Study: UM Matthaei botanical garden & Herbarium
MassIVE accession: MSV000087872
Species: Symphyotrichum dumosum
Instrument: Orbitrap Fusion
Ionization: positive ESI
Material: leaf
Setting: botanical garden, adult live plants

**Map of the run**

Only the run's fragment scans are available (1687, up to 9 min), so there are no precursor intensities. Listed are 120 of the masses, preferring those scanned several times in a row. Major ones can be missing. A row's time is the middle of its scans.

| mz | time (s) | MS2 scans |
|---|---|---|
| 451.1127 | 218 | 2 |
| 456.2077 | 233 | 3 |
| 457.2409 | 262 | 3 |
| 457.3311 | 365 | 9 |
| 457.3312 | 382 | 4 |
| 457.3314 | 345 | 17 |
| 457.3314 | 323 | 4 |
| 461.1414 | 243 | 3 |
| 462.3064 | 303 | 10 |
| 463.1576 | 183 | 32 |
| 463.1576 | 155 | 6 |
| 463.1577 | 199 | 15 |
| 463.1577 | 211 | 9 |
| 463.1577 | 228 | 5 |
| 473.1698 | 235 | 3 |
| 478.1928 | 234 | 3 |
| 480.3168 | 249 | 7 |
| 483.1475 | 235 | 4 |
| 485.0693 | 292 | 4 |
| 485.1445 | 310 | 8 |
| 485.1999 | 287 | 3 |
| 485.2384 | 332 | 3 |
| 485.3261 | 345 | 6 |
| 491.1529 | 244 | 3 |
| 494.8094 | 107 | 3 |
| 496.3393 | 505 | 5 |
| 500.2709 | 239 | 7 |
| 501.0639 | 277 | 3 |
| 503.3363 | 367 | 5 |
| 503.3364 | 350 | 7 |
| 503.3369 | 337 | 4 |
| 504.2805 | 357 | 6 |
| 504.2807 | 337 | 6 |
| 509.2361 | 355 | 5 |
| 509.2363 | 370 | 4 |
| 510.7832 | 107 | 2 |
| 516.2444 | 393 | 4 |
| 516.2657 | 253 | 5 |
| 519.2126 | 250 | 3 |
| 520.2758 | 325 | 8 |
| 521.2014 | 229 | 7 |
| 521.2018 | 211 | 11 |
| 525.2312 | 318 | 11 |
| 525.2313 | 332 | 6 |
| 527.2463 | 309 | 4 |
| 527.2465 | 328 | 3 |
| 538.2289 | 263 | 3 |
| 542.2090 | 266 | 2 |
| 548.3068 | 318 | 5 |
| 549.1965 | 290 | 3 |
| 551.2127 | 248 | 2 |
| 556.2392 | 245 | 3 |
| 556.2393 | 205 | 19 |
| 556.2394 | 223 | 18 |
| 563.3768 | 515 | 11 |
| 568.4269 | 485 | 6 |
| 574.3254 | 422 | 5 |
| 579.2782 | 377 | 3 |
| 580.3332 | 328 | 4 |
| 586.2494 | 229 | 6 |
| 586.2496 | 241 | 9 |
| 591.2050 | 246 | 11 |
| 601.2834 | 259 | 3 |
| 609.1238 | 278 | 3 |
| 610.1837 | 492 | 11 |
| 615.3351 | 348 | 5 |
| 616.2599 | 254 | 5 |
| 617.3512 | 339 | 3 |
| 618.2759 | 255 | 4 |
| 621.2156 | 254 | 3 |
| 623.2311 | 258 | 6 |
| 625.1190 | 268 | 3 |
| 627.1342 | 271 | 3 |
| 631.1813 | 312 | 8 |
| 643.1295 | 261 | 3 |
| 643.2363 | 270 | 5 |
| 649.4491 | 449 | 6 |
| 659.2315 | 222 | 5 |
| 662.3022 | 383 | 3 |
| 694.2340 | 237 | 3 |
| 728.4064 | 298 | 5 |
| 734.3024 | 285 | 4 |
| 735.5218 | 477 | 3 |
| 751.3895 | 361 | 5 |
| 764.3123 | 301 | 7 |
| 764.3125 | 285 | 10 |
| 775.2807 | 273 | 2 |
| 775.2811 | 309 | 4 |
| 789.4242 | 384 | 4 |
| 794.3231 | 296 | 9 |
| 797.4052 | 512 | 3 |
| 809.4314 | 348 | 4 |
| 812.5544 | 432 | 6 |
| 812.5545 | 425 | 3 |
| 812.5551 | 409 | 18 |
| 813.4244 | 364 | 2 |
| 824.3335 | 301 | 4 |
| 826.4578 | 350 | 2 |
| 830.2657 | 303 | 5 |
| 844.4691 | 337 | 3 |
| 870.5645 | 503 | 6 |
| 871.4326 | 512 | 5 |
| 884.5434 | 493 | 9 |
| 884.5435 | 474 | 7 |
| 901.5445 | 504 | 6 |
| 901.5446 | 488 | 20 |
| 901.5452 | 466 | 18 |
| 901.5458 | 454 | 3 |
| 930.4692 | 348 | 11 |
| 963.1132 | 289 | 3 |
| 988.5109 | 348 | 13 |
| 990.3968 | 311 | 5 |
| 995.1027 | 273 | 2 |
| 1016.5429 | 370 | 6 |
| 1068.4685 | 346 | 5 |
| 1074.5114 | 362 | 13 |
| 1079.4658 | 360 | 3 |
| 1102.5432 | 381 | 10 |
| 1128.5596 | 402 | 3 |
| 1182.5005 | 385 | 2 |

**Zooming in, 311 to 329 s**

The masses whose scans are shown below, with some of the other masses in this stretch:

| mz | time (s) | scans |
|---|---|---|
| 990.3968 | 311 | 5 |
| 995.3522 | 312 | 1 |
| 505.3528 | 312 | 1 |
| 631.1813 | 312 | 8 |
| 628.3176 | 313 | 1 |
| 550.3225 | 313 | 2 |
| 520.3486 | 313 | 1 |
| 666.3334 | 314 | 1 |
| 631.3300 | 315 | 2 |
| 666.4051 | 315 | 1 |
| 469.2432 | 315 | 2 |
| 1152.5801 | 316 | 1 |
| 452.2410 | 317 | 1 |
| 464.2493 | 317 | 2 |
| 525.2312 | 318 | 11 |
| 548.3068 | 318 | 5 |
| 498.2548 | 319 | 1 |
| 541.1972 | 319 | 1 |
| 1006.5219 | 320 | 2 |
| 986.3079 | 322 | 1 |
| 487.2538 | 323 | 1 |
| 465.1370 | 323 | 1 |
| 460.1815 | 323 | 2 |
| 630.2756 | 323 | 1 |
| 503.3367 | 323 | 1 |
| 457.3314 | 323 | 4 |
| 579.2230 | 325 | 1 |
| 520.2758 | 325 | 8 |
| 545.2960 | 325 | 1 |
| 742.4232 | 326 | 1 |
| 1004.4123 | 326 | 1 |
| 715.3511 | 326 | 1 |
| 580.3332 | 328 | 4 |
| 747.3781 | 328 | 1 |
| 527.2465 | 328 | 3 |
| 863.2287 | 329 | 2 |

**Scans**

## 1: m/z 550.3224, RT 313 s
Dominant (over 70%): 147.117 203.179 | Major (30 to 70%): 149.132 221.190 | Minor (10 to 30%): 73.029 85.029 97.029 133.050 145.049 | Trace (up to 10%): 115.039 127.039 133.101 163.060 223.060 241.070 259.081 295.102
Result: Ion C26H48NO11+, likely [M+NH4]+ of C26H44O11; structure open.
Assigned peaks:
  295.102 C11H19O9+
  259.081 C11H15O7+
  241.070 C11H13O6+
  221.190 C15H25O+
  203.179 C15H23+
  163.060 C6H11O5+
  149.132 C11H17+
  147.117 C11H15+
  145.049 C6H9O4+
  133.101 C10H13+
  133.050 C5H9O4+
  127.039 C6H7O3+
  115.039 C5H7O3+
  97.029 C5H5O2+
  85.029 C4H5O2+
  73.029 C3H5O2+

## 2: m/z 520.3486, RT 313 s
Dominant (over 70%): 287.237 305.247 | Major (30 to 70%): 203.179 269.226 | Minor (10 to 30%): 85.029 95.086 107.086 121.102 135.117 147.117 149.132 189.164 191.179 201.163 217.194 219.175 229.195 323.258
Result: Small ions: 149.132 C11H17+, 147.117 C11H15+, 135.117 C10H15+, 121.102 C9H13+, 107.086 C8H11+, 95.086 C7H11+, 85.029 C4H5O2+. Formula: undetermined. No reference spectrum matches. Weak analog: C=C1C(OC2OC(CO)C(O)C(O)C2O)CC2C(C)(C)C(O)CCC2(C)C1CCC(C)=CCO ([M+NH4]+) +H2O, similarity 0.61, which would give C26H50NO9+.

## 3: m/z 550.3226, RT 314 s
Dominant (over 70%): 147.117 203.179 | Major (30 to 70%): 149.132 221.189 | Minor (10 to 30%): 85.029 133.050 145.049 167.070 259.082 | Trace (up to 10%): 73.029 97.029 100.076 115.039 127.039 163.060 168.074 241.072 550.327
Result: Ion C26H48NO11+, likely [M+NH4]+ of C26H44O11; structure open.
Assigned peaks:
  550.327 C26H48NO11+ precursor
  259.082 C11H15O7+
  241.072 C11H13O6+
  221.189 C15H25O+
  203.179 C15H23+
  167.070 C9H11O3+
  163.060 C6H11O5+
  149.132 C11H17+
  147.117 C11H15+
  145.049 C6H9O4+
  133.050 C5H9O4+
  127.039 C6H7O3+
  115.039 C5H7O3+
  97.029 C5H5O2+
  85.029 C4H5O2+
  73.029 C3H5O2+

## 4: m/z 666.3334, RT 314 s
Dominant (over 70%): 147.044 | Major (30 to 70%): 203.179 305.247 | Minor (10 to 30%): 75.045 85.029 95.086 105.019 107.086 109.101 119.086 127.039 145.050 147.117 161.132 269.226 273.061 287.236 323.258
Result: Ion formula probably C30H52NO15+.
Assigned peaks:
  323.258 C20H35O3+
  305.247 C20H33O2+
  287.236 C20H31O+
  273.061 C11H13O8+
  269.226 C20H29+
  203.179 C15H23+
  161.132 C12H17+
  147.117 C11H15+
  147.044 C9H7O2+
  145.050 C6H9O4+
  127.039 C6H7O3+
  119.086 C9H11+
  109.101 C8H13+
  107.086 C8H11+
  105.019 C3H5O4+
  95.086 C7H11+
  85.029 C4H5O2+
  75.045 C3H7O2+

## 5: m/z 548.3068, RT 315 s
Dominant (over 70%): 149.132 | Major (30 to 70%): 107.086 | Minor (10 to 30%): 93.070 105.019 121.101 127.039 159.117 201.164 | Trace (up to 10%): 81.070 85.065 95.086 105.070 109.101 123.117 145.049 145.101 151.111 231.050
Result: Ion C26H46NO11+, likely [M+NH4]+ of C26H42O11; structure open.
Assigned peaks:
  231.050 C9H11O7+
  201.164 C15H21+
  159.117 C12H15+
  151.111 C10H15O+
  149.132 C11H17+
  145.101 C11H13+
  145.049 C6H9O4+
  127.039 C6H7O3+
  123.117 C9H15+
  121.101 C9H13+
  109.101 C8H13+
  107.086 C8H11+
  105.070 C8H9+
  105.019 C3H5O4+
  95.086 C7H11+
  93.070 C7H9+
  85.065 C5H9O+
  81.070 C6H9+

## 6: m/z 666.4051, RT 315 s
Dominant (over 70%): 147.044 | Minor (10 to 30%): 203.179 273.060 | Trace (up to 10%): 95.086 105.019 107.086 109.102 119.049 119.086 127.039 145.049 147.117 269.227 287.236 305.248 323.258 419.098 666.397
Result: Small ions: 147.117 C11H15+, 95.086 C7H11+. Formula: undetermined. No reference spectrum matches.

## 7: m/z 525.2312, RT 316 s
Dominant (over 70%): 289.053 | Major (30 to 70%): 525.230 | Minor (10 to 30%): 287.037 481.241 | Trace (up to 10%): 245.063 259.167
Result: Ion C24H38NaO11+, likely [M+Na]+ of C24H38O11; structure open.
Assigned peaks:
  525.230 C24H38NaO11+ precursor
  481.241 C23H38NaO9+
  289.053 C9H14NaO9+
  287.037 C9H12NaO9+
  259.167 C15H24NaO2+
  245.063 C8H14NaO7+

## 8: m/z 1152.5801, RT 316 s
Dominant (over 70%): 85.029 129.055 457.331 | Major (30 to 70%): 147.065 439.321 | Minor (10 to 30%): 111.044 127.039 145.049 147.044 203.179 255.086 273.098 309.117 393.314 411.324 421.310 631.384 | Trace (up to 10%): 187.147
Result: Tentatively CC1OC(OC2C(CO)OC(OCC3OC(OC4C(OC(=O)C56CCC(C)(C)CC5C5=CCC7C8(C)CC(O)C(O)C(C)(C(=O)O)C8CCC7(C)C5(C)CC6)OC(CO)C(O)C4O)C(O)C(O)C3O)C(O)C2O)C(O)C(O)C1O or a related isomer (C54H86O25, [M+NH4]+).
Assigned peaks:
  457.331 C29H45O4+
  439.321 C29H43O3+
  421.310 C29H41O2+
  411.324 C28H43O2+
  393.314 C28H41O+
  309.117 C12H21O9+
  273.098 C12H17O7+
  255.086 C12H15O6+
  203.179 C15H23+
  187.147 C14H19+
  147.065 C6H11O4+
  147.044 C9H7O2+
  145.049 C6H9O4+
  129.055 C6H9O3+
  127.039 C6H7O3+
  111.044 C6H7O2+
  85.029 C4H5O2+

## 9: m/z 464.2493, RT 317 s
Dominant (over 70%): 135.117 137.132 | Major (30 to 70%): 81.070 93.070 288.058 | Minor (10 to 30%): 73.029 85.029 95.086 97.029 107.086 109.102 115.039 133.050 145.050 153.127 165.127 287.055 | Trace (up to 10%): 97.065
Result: Tentatively CC1(C)C2CC=C(COC3OC(COC4OCC(O)C(O)C4O)C(O)C(O)C3O)C1C2 or a related isomer (C21H34O10, [M+NH4]+). Likely class: Prenol lipids.
Assigned peaks:
  165.127 C11H17O+
  153.127 C10H17O+
  145.050 C6H9O4+
  137.132 C10H17+
  135.117 C10H15+
  133.050 C5H9O4+
  115.039 C5H7O3+
  109.102 C8H13+
  107.086 C8H11+
  97.065 C6H9O+
  97.029 C5H5O2+
  95.086 C7H11+
  93.070 C7H9+
  85.029 C4H5O2+
  81.070 C6H9+
  73.029 C3H5O2+

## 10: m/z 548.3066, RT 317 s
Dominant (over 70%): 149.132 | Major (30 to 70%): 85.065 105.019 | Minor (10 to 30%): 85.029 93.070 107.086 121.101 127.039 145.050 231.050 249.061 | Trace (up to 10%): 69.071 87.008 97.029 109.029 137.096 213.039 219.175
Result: Ion C26H46NO11+, likely [M+NH4]+ of C26H42O11; structure open.
Assigned peaks:
  249.061 C9H13O8+
  231.050 C9H11O7+
  219.175 C15H23O+
  213.039 C9H9O6+
  149.132 C11H17+
  145.050 C6H9O4+
  137.096 C9H13O+
  127.039 C6H7O3+
  121.101 C9H13+
  109.029 C6H5O2+
  107.086 C8H11+
  105.019 C3H5O4+
  97.029 C5H5O2+
  93.070 C7H9+
  87.008 C3H3O3+
  85.065 C5H9O+
  85.029 C4H5O2+
  69.071 C5H9+

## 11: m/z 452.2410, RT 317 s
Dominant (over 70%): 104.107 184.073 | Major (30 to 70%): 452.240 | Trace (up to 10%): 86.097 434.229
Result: Ion C20H39NO8P+, likely [M+H]+ of C20H38NO8P; structure open. Likely class: Glycerophospholipids.
Assigned peaks:
  452.240 C20H39NO8P+ precursor
  434.229 C20H37NO7P+
  184.073 C5H15NO4P+
  104.107 C5H14NO+
  86.097 C5H12N+

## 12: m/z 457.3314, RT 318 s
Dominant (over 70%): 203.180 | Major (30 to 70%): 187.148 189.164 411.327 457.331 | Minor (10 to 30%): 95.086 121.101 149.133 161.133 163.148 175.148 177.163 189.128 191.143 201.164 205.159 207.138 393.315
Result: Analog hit: Maslinic acid | CC1(C)CCC2(C(=O)O)CCC3(C)C(=CCC4C5(C)CC(O)C(O)C(C)(C)C5CCC43C)C2C1 | [M+H]+ | delta -16.0313 | -CH4. So [M+H]+ of C29H44O4. The scaffold is a hypothesis.
Assigned peaks:
  457.331 C29H45O4+ precursor
  411.327 C28H43O2+
  393.315 C28H41O+
  205.159 C14H21O+
  203.180 C15H23+
  201.164 C15H21+
  191.143 C13H19O+
  189.164 C14H21+
  189.128 C13H17O+
  187.148 C14H19+
  177.163 C13H21+
  175.148 C13H19+
  163.148 C12H19+
  161.133 C12H17+
  149.133 C11H17+
  121.101 C9H13+
  95.086 C7H11+

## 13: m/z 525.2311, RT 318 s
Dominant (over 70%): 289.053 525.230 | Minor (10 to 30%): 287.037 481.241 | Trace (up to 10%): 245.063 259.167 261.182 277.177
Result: Ion C24H38NaO11+, likely [M+Na]+ of C24H38O11; structure open.
Assigned peaks:
  525.230 C24H38NaO11+ precursor
  481.241 C23H38NaO9+
  289.053 C9H14NaO9+
  287.037 C9H12NaO9+
  277.177 C15H26NaO3+
  261.182 C15H26NaO2+
  259.167 C15H24NaO2+
  245.063 C8H14NaO7+

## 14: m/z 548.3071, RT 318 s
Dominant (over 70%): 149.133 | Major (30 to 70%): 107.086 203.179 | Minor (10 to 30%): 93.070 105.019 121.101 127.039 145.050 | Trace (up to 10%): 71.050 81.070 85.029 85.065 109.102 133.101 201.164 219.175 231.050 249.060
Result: Ion C26H46NO11+, likely [M+NH4]+ of C26H42O11; structure open.
Assigned peaks:
  249.060 C9H13O8+
  231.050 C9H11O7+
  219.175 C15H23O+
  203.179 C15H23+
  201.164 C15H21+
  149.133 C11H17+
  145.050 C6H9O4+
  133.101 C10H13+
  127.039 C6H7O3+
  121.101 C9H13+
  109.102 C8H13+
  107.086 C8H11+
  105.019 C3H5O4+
  93.070 C7H9+
  85.065 C5H9O+
  85.029 C4H5O2+
  81.070 C6H9+
  71.050 C4H7O+

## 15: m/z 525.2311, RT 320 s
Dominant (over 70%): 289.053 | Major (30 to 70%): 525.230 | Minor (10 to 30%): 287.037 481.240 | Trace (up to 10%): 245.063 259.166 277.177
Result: Ion C24H38NaO11+, likely [M+Na]+ of C24H38O11; structure open.
Assigned peaks:
  525.230 C24H38NaO11+ precursor
  481.240 C23H38NaO9+
  289.053 C9H14NaO9+
  287.037 C9H12NaO9+
  259.166 C15H24NaO2+
  245.063 C8H14NaO7+

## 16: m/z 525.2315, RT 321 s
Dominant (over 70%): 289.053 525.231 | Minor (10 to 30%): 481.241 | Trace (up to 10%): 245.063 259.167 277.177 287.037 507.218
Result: Ion C24H38NaO11+, likely [M+Na]+ of C24H38O11; structure open.
Assigned peaks:
  525.231 C24H38NaO11+ precursor
  481.241 C23H38NaO9+
  289.053 C9H14NaO9+
  287.037 C9H12NaO9+
  259.167 C15H24NaO2+
  245.063 C8H14NaO7+

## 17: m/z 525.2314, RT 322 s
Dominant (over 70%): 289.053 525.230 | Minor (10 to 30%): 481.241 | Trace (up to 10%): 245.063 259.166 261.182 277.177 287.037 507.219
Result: Ion C24H38NaO11+, likely [M+Na]+ of C24H38O11; structure open.
Assigned peaks:
  525.230 C24H38NaO11+ precursor
  507.219 C24H36NaO10+
  481.241 C23H38NaO9+
  289.053 C9H14NaO9+
  287.037 C9H12NaO9+
  261.182 C15H26NaO2+
  259.166 C15H24NaO2+
  245.063 C8H14NaO7+

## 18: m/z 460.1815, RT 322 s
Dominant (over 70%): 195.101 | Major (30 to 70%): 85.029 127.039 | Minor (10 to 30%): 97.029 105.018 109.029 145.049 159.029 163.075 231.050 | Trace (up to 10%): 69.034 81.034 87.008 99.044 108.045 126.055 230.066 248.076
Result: Ion C20H30NO11+, likely [M+NH4]+ of C20H26O11; structure open.
Assigned peaks:
  248.076 C9H14NO7+
  231.050 C9H11O7+
  195.101 C11H15O3+
  163.075 C10H11O2+
  159.029 C6H7O5+
  145.049 C6H9O4+
  127.039 C6H7O3+
  109.029 C6H5O2+
  105.018 C3H5O4+
  99.044 C5H7O2+
  97.029 C5H5O2+
  87.008 C3H3O3+
  85.029 C4H5O2+
  81.034 C5H5O+
  69.034 C4H5O+
Structure candidates for C20H26O11 [M+NH4]+, most likely first:
  C=CCc1cc(OC)c(OC2OC(COC(=O)CC(=O)O)C(O)C(O)C2O)c(OC)c1 (in silico) 0.11
  none of these 0.89

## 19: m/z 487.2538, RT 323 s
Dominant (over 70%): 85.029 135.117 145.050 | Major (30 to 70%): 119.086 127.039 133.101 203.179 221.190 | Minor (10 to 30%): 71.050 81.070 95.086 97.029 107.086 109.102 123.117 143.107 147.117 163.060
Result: Composition C24H39O10+; not identified further.
Assigned peaks:
  221.190 C15H25O+
  203.179 C15H23+
  163.060 C6H11O5+
  147.117 C11H15+
  145.050 C6H9O4+
  143.107 C8H15O2+
  135.117 C10H15+
  133.101 C10H13+
  127.039 C6H7O3+
  123.117 C9H15+
  119.086 C9H11+
  109.102 C8H13+
  107.086 C8H11+
  97.029 C5H5O2+
  95.086 C7H11+
  85.029 C4H5O2+
  81.070 C6H9+
  71.050 C4H7O+

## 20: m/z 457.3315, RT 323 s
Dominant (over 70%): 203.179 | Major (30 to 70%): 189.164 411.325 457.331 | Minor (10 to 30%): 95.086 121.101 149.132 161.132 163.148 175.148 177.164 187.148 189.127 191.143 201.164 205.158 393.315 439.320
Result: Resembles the [M+H]+ spectrum of Maslinic acid (CC1(C)CCC2(C(=O)O)CCC3(C)C(=CCC4C5(C)CC(O)C(O)C(C)(C)C5CCC43C)C2C1, m/z 473.3625); the precursor differs by -CH4. Formula C29H44O4, [M+H]+. The link is tentative.
Assigned peaks:
  457.331 C29H45O4+ precursor
  411.325 C28H43O2+
  393.315 C28H41O+
  205.158 C14H21O+
  203.179 C15H23+
  201.164 C15H21+
  191.143 C13H19O+
  189.164 C14H21+
  189.127 C13H17O+
  187.148 C14H19+
  177.164 C13H21+
  175.148 C13H19+
  163.148 C12H19+
  161.132 C12H17+
  149.132 C11H17+
  121.101 C9H13+
  95.086 C7H11+

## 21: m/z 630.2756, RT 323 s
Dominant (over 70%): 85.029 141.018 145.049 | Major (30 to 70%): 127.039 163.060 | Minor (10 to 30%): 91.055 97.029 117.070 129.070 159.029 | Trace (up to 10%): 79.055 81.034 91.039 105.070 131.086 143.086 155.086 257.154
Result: Ion C29H44NO14+, likely [M+NH4]+ of C29H40O14; structure open.
Assigned peaks:
  257.154 C17H21O2+
  163.060 C6H11O5+
  159.029 C6H7O5+
  155.086 C12H11+
  145.049 C6H9O4+
  143.086 C11H11+
  141.018 C6H5O4+
  131.086 C10H11+
  129.070 C10H9+
  127.039 C6H7O3+
  117.070 C9H9+
  105.070 C8H9+
  97.029 C5H5O2+
  91.055 C7H7+
  91.039 C3H7O3+
  85.029 C4H5O2+
  81.034 C5H5O+
  79.055 C6H7+

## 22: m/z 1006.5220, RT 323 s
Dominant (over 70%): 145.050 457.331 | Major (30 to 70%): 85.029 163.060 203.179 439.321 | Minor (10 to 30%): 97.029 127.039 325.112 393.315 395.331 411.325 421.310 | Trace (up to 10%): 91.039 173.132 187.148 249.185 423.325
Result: Tentatively CC1(C)CCC2(C(=O)OC3OC(CO)C(O)C(O)C3O)CCC3(C)C(=CCC4C5(C)CC(O)C(OC6OC(COC7OC(CO)C(O)C(O)C7O)C(O)C(O)C6O)C(C)(C(=O)O)C5CCC43C)C2C1 or a related isomer (C48H76O21, [M+NH4]+).
Assigned peaks:
  457.331 C29H45O4+
  439.321 C29H43O3+
  423.325 C29H43O2+
  421.310 C29H41O2+
  411.325 C28H43O2+
  395.331 C28H43O+
  393.315 C28H41O+
  325.112 C12H21O10+
  249.185 C16H25O2+
  203.179 C15H23+
  187.148 C14H19+
  173.132 C13H17+
  163.060 C6H11O5+
  145.050 C6H9O4+
  127.039 C6H7O3+
  97.029 C5H5O2+
  91.039 C3H7O3+
  85.029 C4H5O2+

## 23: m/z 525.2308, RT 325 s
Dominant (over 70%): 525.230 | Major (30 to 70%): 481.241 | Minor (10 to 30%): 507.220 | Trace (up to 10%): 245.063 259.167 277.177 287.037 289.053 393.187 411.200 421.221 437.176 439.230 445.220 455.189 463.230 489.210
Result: Ion C24H38NaO11+, likely [M+Na]+ of C24H38O11; structure open.
Assigned peaks:
  525.230 C24H38NaO11+ precursor
  507.220 C24H36NaO10+
  481.241 C23H38NaO9+
  463.230 C23H36NaO8+
  445.220 C23H34NaO7+
  439.230 C21H36NaO8+
  289.053 C9H14NaO9+
  277.177 C15H26NaO3+
  259.167 C15H24NaO2+
  245.063 C8H14NaO7+

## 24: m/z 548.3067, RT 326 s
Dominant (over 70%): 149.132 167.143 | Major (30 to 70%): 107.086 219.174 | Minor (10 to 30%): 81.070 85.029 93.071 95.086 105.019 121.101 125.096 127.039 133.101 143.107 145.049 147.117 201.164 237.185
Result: Ion C26H46NO11+, likely [M+NH4]+ of C26H42O11; structure open.
Assigned peaks:
  237.185 C15H25O2+
  219.174 C15H23O+
  201.164 C15H21+
  167.143 C11H19O+
  149.132 C11H17+
  147.117 C11H15+
  145.049 C6H9O4+
  143.107 C8H15O2+
  133.101 C10H13+
  127.039 C6H7O3+
  125.096 C8H13O+
  121.101 C9H13+
  107.086 C8H11+
  105.019 C3H5O4+
  95.086 C7H11+
  93.071 C7H9+
  85.029 C4H5O2+
  81.070 C6H9+

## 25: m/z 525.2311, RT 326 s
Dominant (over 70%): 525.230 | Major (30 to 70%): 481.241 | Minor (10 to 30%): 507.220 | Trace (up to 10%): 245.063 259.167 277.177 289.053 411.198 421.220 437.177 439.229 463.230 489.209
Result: Ion C24H38NaO11+, likely [M+Na]+ of C24H38O11; structure open.
Assigned peaks:
  525.230 C24H38NaO11+ precursor
  507.220 C24H36NaO10+
  481.241 C23H38NaO9+
  463.230 C23H36NaO8+
  439.229 C21H36NaO8+
  411.198 C19H32NaO8+
  289.053 C9H14NaO9+
  277.177 C15H26NaO3+
  259.167 C15H24NaO2+
  245.063 C8H14NaO7+

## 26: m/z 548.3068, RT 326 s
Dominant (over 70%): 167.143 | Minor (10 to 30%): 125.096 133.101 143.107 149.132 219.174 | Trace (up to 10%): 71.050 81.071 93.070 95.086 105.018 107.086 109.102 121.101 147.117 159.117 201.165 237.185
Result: Ion C26H46NO11+, likely [M+NH4]+ of C26H42O11; structure open.
Assigned peaks:
  237.185 C15H25O2+
  219.174 C15H23O+
  201.165 C15H21+
  167.143 C11H19O+
  159.117 C12H15+
  149.132 C11H17+
  147.117 C11H15+
  143.107 C8H15O2+
  133.101 C10H13+
  125.096 C8H13O+
  121.101 C9H13+
  109.102 C8H13+
  107.086 C8H11+
  105.018 C3H5O4+
  95.086 C7H11+
  93.070 C7H9+
  81.071 C6H9+
  71.050 C4H7O+

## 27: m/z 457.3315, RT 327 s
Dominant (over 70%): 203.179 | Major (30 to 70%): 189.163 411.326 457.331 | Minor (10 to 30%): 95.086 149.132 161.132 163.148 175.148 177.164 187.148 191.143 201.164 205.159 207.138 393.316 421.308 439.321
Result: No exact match. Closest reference: Maslinic acid, CC1(C)CCC2(C(=O)O)CCC3(C)C(=CCC4C5(C)CC(O)C(O)C(C)(C)C5CCC43C)C2C1 ([M+H]+ 473.3625), shifted by -16.0313 (-CH4). Likely C29H44O4, observed as [M+H]+. Treat the relationship as a lead only.
Assigned peaks:
  457.331 C29H45O4+ precursor
  411.326 C28H43O2+
  393.316 C28H41O+
  205.159 C14H21O+
  203.179 C15H23+
  201.164 C15H21+
  191.143 C13H19O+
  189.163 C14H21+
  187.148 C14H19+
  177.164 C13H21+
  175.148 C13H19+
  163.148 C12H19+
  161.132 C12H17+
  149.132 C11H17+
  95.086 C7H11+

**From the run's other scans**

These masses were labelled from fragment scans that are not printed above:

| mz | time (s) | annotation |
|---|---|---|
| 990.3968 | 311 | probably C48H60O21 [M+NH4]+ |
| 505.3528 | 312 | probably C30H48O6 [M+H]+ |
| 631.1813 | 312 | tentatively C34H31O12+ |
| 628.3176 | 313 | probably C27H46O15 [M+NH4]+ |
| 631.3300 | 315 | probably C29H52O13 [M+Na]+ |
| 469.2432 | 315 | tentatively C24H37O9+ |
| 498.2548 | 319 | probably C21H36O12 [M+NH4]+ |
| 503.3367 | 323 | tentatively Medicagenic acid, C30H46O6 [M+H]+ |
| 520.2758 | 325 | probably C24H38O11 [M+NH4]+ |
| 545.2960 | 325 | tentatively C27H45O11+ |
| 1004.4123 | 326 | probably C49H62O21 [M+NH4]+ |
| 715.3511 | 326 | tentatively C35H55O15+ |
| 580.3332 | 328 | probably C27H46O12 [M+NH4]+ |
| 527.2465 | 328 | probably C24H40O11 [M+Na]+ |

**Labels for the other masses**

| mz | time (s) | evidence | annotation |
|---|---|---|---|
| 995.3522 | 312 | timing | probably [M+Na]+ of the molecule that gives 990.3968 (C48H60O21) |
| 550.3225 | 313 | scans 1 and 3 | probably C26H44O11 [M+NH4]+ |
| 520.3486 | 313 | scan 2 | unknown |
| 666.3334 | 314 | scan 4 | tentatively C30H52NO15+ |
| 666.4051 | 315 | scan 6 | unknown |
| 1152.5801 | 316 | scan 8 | tentatively CC1OC(OC2C(CO)OC(OCC3OC(OC4C(OC(=O)C56CCC(C)(C)CC5C5=CCC7C8(C)CC(O)C(O)C(C)(C(=O)O)C8CCC7(C)C5(C)CC6)OC(CO)C(O)C4O)C(O)C(O)C3O)C(O)C2O)C(O)C(O)C1O or an isomer, C54H86O25 [M+NH4]+ |
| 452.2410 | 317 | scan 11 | probably C20H38NO8P [M+H]+ |
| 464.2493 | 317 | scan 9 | tentatively CC1(C)C2CC=C(COC3OC(COC4OCC(O)C(O)C4O)C(O)C(O)C3O)C1C2 or an isomer, C21H34O10 [M+NH4]+ |
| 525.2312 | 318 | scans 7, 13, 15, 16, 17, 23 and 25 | probably C24H38O11 [M+Na]+ |
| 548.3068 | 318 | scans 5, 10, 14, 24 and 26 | probably C26H42O11 [M+NH4]+ |
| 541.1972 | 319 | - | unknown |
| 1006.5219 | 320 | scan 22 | tentatively CC1(C)CCC2(C(=O)OC3OC(CO)C(O)C(O)C3O)CCC3(C)C(=CCC4C5(C)CC(O)C(OC6OC(COC7OC(CO)C(O)C(O)C7O)C(O)C(O)C6O)C(C)(C(=O)O)C5CCC43C)C2C1 or an isomer, C48H76O21 [M+NH4]+ |
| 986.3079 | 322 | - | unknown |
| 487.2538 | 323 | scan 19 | C24H39O10+ |
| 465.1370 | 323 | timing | probably [M+Na]+ of the molecule that gives 460.1815 (C20H26O11) |
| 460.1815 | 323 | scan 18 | probably C20H26O11 [M+NH4]+ |
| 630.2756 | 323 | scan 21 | probably C29H40O14 [M+NH4]+ |
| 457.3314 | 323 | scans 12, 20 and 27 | probably C29H44O4 [M+H]+ |
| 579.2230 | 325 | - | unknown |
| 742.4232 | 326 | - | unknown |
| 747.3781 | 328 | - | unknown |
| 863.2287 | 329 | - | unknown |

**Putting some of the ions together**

- At 311 s, 2 masses probably come from one molecule, C48H60O21: 990.3968 [M+NH4]+ and 995.3522 [M+Na]+.
- At 323 s, 2 masses probably come from one molecule, C20H26O11: 460.1815 [M+NH4]+ and 465.1370 [M+Na]+.